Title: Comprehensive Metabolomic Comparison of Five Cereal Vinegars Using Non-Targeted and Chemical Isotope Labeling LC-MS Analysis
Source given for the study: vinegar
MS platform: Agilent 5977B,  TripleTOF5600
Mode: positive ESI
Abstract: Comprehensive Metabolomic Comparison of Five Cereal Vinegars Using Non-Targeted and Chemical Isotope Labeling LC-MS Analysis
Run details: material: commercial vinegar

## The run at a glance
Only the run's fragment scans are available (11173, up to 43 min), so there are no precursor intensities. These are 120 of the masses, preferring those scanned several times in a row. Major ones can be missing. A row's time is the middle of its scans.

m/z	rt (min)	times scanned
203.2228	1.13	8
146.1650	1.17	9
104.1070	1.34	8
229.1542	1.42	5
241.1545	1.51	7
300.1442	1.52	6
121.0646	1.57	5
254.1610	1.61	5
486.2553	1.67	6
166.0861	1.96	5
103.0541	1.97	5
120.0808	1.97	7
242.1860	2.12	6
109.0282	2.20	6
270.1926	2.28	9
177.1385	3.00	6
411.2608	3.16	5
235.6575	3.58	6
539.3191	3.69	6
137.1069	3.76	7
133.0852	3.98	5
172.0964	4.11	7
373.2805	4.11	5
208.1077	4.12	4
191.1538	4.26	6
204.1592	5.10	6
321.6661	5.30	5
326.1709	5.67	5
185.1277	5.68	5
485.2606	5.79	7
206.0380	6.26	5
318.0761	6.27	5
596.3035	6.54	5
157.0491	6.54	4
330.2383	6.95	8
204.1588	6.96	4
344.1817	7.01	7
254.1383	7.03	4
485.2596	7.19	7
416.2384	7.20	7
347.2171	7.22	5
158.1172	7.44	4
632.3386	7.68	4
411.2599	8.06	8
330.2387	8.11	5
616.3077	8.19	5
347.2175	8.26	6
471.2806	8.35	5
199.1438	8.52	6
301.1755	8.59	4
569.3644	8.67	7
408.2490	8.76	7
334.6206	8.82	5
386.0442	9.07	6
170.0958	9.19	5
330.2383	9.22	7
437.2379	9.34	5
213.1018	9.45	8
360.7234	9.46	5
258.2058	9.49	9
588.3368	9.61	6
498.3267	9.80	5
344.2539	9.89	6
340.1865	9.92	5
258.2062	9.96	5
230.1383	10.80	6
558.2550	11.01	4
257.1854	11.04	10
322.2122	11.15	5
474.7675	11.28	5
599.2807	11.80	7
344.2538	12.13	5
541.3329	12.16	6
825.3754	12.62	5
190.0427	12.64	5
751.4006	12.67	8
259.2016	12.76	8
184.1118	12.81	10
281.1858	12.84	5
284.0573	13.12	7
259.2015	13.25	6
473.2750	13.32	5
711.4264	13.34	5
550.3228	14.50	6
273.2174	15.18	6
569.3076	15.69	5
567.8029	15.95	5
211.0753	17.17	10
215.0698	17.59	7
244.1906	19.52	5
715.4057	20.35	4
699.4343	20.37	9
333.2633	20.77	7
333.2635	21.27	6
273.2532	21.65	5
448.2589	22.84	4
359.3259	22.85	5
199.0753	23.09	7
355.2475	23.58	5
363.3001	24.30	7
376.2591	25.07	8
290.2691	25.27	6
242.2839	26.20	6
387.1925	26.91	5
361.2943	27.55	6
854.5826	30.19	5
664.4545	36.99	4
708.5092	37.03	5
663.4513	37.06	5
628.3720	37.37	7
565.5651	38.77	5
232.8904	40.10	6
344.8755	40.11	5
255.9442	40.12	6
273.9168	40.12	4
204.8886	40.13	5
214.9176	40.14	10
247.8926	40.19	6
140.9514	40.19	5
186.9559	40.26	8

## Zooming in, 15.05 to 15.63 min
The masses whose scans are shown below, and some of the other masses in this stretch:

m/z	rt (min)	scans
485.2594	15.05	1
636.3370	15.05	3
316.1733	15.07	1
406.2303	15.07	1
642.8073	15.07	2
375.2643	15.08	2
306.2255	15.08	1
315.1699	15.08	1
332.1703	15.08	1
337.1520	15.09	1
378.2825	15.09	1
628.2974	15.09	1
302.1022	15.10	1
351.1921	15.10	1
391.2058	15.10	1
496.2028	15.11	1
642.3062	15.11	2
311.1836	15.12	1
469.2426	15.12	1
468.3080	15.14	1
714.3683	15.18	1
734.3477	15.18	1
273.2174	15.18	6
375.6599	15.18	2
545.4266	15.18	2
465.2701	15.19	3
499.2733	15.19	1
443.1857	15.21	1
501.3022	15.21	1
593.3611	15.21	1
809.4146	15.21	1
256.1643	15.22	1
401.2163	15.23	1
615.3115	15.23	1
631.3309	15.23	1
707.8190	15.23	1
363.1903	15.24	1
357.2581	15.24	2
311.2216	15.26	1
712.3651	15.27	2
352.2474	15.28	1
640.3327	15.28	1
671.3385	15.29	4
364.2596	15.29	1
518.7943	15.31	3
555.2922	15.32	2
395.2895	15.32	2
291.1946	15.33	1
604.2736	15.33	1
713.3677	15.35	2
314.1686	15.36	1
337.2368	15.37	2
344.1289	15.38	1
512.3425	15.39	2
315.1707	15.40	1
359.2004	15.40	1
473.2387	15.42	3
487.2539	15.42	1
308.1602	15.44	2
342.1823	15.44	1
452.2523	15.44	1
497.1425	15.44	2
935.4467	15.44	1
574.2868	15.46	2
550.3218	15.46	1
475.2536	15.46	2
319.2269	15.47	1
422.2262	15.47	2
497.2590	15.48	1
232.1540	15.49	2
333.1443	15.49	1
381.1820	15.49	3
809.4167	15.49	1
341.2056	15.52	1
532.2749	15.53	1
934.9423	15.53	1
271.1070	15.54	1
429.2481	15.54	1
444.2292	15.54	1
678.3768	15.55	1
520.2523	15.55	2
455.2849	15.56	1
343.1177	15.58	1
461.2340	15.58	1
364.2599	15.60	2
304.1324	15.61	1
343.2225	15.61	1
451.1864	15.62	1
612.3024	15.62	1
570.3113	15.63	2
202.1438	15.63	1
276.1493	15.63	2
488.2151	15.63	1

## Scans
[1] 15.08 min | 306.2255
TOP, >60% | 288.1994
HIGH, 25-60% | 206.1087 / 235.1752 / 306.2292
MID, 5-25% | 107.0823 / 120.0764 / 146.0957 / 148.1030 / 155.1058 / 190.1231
Unassigned.

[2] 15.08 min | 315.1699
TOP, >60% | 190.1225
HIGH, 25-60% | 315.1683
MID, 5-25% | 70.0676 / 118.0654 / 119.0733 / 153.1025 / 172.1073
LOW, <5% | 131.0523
Likely formula C18H22N2O3 ([M+H]+, ion C18H23N2O3+).
Fragment ions: 315.1683 C18H23N2O3+ (precursor); 190.1225 C12H16NO+; 153.1025 C8H13N2O+; 119.0733 C8H9N+•; 118.0654 C8H8N+

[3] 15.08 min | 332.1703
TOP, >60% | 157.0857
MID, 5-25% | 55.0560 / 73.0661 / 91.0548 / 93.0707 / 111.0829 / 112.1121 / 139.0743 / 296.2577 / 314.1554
Low-mass fragments fit 112.1121 C7H14N+, 93.0707 C7H9+, 91.0548 C7H7+.

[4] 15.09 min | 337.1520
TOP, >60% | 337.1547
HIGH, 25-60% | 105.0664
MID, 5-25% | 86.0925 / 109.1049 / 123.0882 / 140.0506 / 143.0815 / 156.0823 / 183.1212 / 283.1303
Elutes with scan 2, and together they fit one molecule, C18H22N2O3, as [M+H]+ there and [M+Na]+ here. The ion is then C18H22N2NaO3+.
Fragment ions: 337.1547 C18H22N2NaO3+ (precursor); 283.1303 C16H20NaO3+; 143.0815 C6H11N2O2+; 140.0506 C10H6N+; 123.0882 C5H12N2Na+; 105.0664 C3H9N2O2+

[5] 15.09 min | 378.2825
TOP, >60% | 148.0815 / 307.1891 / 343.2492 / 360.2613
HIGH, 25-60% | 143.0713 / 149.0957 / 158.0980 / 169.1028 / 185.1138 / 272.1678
Ion formula probably C22H37N2O3+. What was isolated is the M+1 isotope of that ion.

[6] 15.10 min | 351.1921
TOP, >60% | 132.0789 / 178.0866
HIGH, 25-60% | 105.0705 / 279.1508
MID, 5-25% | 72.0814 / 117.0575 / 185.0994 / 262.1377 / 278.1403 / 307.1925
Ion formula probably C18H27N2O5+. This ion alone may not settle the call.
Fragment ions: 279.1508 C18H19N2O+; 278.1403 C15H20NO4+; 178.0866 C10H12NO2+; 117.0575 C8H7N+•; 105.0705 C8H9+; 72.0814 C4H10N+

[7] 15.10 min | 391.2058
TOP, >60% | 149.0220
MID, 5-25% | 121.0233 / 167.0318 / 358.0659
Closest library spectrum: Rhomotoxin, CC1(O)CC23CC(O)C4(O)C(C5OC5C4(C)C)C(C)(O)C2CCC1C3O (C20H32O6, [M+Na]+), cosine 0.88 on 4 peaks; too weak to name it.

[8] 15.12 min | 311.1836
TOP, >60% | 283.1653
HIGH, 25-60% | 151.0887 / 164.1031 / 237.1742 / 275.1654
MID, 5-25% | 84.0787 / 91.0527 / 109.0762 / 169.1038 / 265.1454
Low-mass fragments fit 109.0762 C6H9N2+.

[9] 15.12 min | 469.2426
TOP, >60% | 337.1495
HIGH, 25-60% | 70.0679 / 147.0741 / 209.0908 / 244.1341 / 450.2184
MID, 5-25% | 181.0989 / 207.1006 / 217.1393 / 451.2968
Not annotated.

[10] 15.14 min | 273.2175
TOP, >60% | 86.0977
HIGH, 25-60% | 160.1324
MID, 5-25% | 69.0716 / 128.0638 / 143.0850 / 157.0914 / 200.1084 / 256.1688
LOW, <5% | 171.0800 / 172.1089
Tentative formulas, best first: C14H29N2O3+, score 0.30. Low-mass fragments fit 86.0977 C5H12N+.

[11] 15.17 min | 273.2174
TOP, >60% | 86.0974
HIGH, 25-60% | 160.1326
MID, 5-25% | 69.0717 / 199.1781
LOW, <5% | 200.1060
Likely formula C14H28N2O3 ([M+H]+, ion C14H29N2O3+). Likely class: Carboxylic acids and derivatives.
Fragment ions: 160.1326 C8H18NO2+; 86.0974 C5H12N+

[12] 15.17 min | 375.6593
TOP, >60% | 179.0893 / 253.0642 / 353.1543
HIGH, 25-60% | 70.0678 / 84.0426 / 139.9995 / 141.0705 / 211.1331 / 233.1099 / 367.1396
Low-mass fragments fit 141.0705 C11H9+.

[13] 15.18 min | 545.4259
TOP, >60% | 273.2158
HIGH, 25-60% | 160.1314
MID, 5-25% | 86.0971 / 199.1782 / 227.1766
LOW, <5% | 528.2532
Elutes with scan 11, and the two masses fit one molecule, C14H28N2O3, as [M+H]+ there and [2M+H]+ here. So this ion is probably C28H57N4O6+.
Fragment ions: 273.2158 C14H29N2O3+; 227.1766 C12H23N2O2+; 86.0971 C5H12N+

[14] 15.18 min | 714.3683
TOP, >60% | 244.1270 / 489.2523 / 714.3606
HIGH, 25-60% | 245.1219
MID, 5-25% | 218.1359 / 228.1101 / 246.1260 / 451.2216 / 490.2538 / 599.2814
No annotation.

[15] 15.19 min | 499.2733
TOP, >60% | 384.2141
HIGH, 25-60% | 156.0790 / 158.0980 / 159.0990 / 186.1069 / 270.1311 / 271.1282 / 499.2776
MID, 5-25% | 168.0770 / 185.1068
Likely formula C26H35N5O5 ([M+H]+, ion C26H36N5O5+). Likely class: Polypeptides. What was isolated is the M+1 isotope of that ion.

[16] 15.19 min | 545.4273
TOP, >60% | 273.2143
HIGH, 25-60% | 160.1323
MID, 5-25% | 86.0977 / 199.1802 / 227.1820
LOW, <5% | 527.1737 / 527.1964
Comes out with scan 11, and the two masses fit one molecule, C14H28N2O3, as [M+H]+ there and [2M+H]+ here. So this ion is probably C28H57N4O6+.

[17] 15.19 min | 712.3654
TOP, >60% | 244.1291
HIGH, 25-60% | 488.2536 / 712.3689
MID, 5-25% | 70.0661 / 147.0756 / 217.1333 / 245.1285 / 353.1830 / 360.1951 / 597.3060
Low-mass fragments fit 147.0756 C5H11N2O3+, 70.0661 C4H8N+.

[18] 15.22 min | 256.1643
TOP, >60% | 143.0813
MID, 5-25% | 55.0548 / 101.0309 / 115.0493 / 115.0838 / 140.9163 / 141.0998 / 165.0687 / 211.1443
Ion formula probably C12H22N3O3+.
Fragment ions: 211.1443 C11H19N2O2+; 143.0813 C6H11N2O2+; 115.0493 C4H7N2O2+; 55.0548 C4H7+

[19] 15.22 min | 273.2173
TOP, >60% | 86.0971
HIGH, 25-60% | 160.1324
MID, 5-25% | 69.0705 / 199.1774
Likely formula C14H28N2O3 ([M+H]+, ion C14H29N2O3+). Likely class: Carboxylic acids and derivatives.
Fragment ions: 160.1324 C8H18NO2+; 86.0971 C5H12N+; 69.0705 C5H9+

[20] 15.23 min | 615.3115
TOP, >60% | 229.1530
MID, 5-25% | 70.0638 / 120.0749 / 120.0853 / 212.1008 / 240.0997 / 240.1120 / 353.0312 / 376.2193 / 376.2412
Likely formula C30H42N6O8 ([M+H]+, ion C30H43N6O8+).
Fragment ions: 376.2412 C24H30N3O+; 376.2193 C15H30N5O6+
Ranked candidates for C30H42N6O8 [M+H]+: CC(C)CC(NC(=O)C1CCCN1C(=O)C(Cc1ccccc1)NC(=O)C(CCC(N)=O)NC(=O)C1CCC(=O)N1)C(=O)O (in silico) 0.06; CCC(C)C(NC(=O)C1CCCN1C(=O)C(Cc1ccccc1)NC(=O)C(CCC(N)=O)NC(=O)C1CCC(=O)N1)C(=O)O (in silico) 0.05; something else 0.89

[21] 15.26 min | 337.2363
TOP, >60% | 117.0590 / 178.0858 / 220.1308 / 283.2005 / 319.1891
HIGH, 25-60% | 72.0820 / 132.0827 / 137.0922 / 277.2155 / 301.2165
Ion formula probably C20H33O4+. Much of the strong signal is not assigned to this ion.

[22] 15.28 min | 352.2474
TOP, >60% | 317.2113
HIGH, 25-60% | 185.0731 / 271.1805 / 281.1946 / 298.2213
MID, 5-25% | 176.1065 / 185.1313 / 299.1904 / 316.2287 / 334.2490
Mass differences fit H2O + NH3 to 317.2113, 2 H2O to 316.2287.

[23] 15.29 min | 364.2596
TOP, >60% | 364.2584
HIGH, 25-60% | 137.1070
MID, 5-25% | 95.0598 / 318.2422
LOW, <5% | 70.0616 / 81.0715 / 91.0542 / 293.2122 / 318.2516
Ion formula probably C20H34N3O3+.
Fragment ions: 364.2584 C20H34N3O3+ (precursor); 293.2122 C18H29O3+; 137.1070 C8H13N2+; 95.0598 C5H7N2+; 91.0542 C7H7+
Ranked candidates for C20H33N3O3 [M+H]+: Cc1nn(C)c(C)c1C(C)C(=O)NC(CCC(=O)O)CC1CCCCC1 0.11; something else 0.89

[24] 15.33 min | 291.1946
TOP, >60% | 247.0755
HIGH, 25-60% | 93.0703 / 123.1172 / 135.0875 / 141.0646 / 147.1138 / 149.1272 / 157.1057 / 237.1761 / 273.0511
Low-mass fragments fit 123.1172 C9H15+, 93.0703 C7H9+.

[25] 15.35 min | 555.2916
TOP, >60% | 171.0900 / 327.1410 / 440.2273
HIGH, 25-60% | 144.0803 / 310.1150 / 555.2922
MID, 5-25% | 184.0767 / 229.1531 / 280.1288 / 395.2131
Likely formula C28H38N6O6 ([M+H]+, ion C28H39N6O6+).
Fragment ions: 555.2922 C28H39N6O6+ (precursor); 440.2273 C23H30N5O4+; 327.1410 C12H19N6O5+; 310.1150 C12H16N5O5+; 280.1288 C13H18N3O4+; 184.0767 C12H10NO+; 144.0803 C10H10N+

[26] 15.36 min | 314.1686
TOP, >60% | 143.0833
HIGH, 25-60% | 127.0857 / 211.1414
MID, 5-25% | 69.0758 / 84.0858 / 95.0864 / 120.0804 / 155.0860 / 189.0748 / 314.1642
Low-mass fragments fit 155.0860 C12H11+, 120.0804 C8H10N+, 95.0864 C7H11+.

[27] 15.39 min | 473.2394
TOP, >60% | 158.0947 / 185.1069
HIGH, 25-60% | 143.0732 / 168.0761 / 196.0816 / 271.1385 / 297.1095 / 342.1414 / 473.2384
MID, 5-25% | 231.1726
Unknown.

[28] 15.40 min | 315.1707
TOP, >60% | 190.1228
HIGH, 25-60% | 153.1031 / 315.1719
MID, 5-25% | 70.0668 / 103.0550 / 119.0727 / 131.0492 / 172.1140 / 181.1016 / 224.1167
Likely formula C18H22N2O3 ([M+H]+, ion C18H23N2O3+).
Fragment ions: 315.1719 C18H23N2O3+ (precursor); 224.1167 C11H16N2O3+•; 190.1228 C12H16NO+; 181.1016 C14H13+; 153.1031 C8H13N2O+; 131.0492 C9H7O+; 119.0727 C8H9N+•; 103.0550 C8H7+

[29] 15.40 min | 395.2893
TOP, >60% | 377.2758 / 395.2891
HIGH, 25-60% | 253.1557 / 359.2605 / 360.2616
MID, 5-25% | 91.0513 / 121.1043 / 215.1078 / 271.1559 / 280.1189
Ion formula probably C22H39N2O4+. The call may need more than this one scan.

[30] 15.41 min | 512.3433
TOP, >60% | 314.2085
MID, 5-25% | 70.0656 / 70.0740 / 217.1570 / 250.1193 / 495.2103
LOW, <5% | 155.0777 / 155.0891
Ion formula probably C25H46N5O6+. The call may need more than this one scan.
Fragment ions: 314.2085 C15H28N3O4+; 250.1193 C12H16N3O3+; 217.1570 C13H19N3+•; 70.0656 C4H8N+

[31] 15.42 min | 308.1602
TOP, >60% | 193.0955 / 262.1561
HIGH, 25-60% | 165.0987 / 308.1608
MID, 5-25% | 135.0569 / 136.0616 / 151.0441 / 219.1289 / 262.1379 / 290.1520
Mass differences fit H2O to 290.1520, CH2O2 to 262.1561.

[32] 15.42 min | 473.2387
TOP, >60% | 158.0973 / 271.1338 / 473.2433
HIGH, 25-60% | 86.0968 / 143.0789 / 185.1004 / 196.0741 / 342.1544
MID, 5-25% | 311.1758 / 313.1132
Low-mass fragments fit 158.0973 C11H12N+, 86.0968 C5H12N+.

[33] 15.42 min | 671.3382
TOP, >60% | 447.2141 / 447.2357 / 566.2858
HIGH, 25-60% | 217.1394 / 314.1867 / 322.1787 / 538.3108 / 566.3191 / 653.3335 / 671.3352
Mass differences fit H2O to 653.3335.

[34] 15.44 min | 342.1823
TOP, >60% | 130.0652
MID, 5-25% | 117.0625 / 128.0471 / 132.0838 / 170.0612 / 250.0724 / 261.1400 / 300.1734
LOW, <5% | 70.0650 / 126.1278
Tentative formulas, best first: C17H29NO4P+, score 0.10. Mass differences fit C2H2O to 300.1734. Low-mass fragments fit 130.0652 C9H8N+.

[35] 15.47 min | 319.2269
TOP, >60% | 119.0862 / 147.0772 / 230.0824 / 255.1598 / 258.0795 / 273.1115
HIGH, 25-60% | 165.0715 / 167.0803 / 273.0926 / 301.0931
Ion formula probably C20H31O3+. Much of the strong signal is not assigned to this ion.

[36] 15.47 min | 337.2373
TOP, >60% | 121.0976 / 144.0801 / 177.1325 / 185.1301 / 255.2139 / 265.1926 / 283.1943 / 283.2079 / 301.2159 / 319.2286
Likely formula C20H32O4 ([M+H]+, ion C20H33O4+). Much of the strong signal is not assigned to this ion.

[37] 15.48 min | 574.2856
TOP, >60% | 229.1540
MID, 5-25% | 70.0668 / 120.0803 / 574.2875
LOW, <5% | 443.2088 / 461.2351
Likely formula C28H39N5O8 ([M+H]+, ion C28H40N5O8+).
Fragment ions: 574.2875 C28H40N5O8+ (precursor); 229.1540 C11H21N2O3+; 120.0803 C8H10N+

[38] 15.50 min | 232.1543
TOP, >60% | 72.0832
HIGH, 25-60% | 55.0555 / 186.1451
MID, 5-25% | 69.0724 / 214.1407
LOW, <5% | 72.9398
Ion formula probably C11H22NO4+. The call may need more than this one scan. Much of the strong signal is not assigned to this ion.

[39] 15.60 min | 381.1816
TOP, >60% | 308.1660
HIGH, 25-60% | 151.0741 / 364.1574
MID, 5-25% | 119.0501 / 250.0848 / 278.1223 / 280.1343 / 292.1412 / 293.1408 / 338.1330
Tentative formulas, best first: C18H27FN4O2P+, score 0.90. Mass differences fit NH3 to 364.1574.

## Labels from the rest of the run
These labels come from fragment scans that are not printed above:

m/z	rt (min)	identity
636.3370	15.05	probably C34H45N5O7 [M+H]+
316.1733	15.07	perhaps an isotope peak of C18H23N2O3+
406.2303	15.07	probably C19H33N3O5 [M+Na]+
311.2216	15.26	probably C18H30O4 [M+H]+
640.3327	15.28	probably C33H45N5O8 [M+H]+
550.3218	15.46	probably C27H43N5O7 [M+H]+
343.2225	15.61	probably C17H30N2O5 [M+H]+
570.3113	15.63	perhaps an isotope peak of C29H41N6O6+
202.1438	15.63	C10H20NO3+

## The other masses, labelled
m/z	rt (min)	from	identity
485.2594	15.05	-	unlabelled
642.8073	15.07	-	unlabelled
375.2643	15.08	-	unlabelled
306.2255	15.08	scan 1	unlabelled
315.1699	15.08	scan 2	probably C18H22N2O3 [M+H]+
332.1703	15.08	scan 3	unlabelled
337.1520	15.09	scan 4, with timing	probably [M+Na]+ of the molecule that gives 315.1699 (C18H22N2O3)
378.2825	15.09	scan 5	perhaps an isotope peak of C22H37N2O3+
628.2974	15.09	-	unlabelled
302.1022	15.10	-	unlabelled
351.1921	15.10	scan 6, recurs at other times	tentatively C18H27N2O5+ (perhaps background, or a peak's tail)
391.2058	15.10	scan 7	unlabelled
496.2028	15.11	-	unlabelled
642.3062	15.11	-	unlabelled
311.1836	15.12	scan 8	unlabelled
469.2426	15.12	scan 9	unlabelled
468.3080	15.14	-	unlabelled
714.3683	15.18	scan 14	unlabelled
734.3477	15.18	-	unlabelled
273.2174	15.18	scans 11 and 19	probably C14H28N2O3 [M+H]+
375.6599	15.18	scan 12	unlabelled
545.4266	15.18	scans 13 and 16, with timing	probably [2M+H]+ of the molecule that gives 273.2174 (C14H28N2O3)
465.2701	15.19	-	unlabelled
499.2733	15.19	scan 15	perhaps an isotope peak of C26H36N5O5+
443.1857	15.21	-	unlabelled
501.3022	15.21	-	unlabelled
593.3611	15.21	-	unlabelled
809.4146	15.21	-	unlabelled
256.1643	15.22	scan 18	tentatively C12H22N3O3+
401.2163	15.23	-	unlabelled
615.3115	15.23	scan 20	probably C30H42N6O8 [M+H]+
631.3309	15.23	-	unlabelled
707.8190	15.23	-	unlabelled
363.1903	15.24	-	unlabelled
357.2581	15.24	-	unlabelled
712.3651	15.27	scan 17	unlabelled
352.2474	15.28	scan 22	unlabelled
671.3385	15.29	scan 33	unlabelled
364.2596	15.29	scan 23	tentatively C20H34N3O3+
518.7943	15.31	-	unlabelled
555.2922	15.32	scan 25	probably C28H38N6O6 [M+H]+
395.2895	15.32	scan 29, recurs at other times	tentatively C22H39N2O4+ (perhaps background, or a peak's tail)
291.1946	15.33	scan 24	unlabelled
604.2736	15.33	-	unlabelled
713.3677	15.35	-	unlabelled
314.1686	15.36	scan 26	unlabelled
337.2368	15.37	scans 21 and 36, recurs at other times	probably C20H32O4 [M+H]+ (the spectrum may be mixed) (perhaps background, or a peak's tail)
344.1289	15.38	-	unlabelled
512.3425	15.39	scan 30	tentatively C25H46N5O6+
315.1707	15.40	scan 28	probably C18H22N2O3 [M+H]+
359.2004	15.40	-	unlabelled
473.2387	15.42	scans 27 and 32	unlabelled
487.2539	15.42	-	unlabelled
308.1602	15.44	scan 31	unlabelled
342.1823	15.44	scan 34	unlabelled
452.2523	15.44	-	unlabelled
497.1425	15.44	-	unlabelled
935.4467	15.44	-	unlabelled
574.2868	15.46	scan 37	probably C28H39N5O8 [M+H]+
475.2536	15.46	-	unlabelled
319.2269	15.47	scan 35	tentatively C20H31O3+ (the spectrum may be mixed)
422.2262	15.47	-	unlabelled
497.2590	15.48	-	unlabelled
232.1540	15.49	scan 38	tentatively C11H22NO4+ (the spectrum may be mixed)
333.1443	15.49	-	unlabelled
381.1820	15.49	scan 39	unlabelled
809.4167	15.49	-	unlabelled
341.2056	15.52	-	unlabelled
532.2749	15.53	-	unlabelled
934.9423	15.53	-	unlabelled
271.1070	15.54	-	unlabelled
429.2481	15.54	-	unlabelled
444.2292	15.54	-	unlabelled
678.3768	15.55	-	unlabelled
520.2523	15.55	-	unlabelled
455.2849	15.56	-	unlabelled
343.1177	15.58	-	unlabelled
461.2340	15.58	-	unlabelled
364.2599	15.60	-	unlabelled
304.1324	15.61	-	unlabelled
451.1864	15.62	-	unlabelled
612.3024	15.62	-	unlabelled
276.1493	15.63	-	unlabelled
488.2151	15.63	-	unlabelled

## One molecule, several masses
- At 15.08 min, 2 masses probably come from one molecule, C18H22N2O3: 315.1699 [M+H]+ and 337.1520 [M+Na]+.
- At 15.18 min, 2 masses probably come from one molecule, C14H28N2O3: 273.2174 [M+H]+ and 545.4266 [2M+H]+.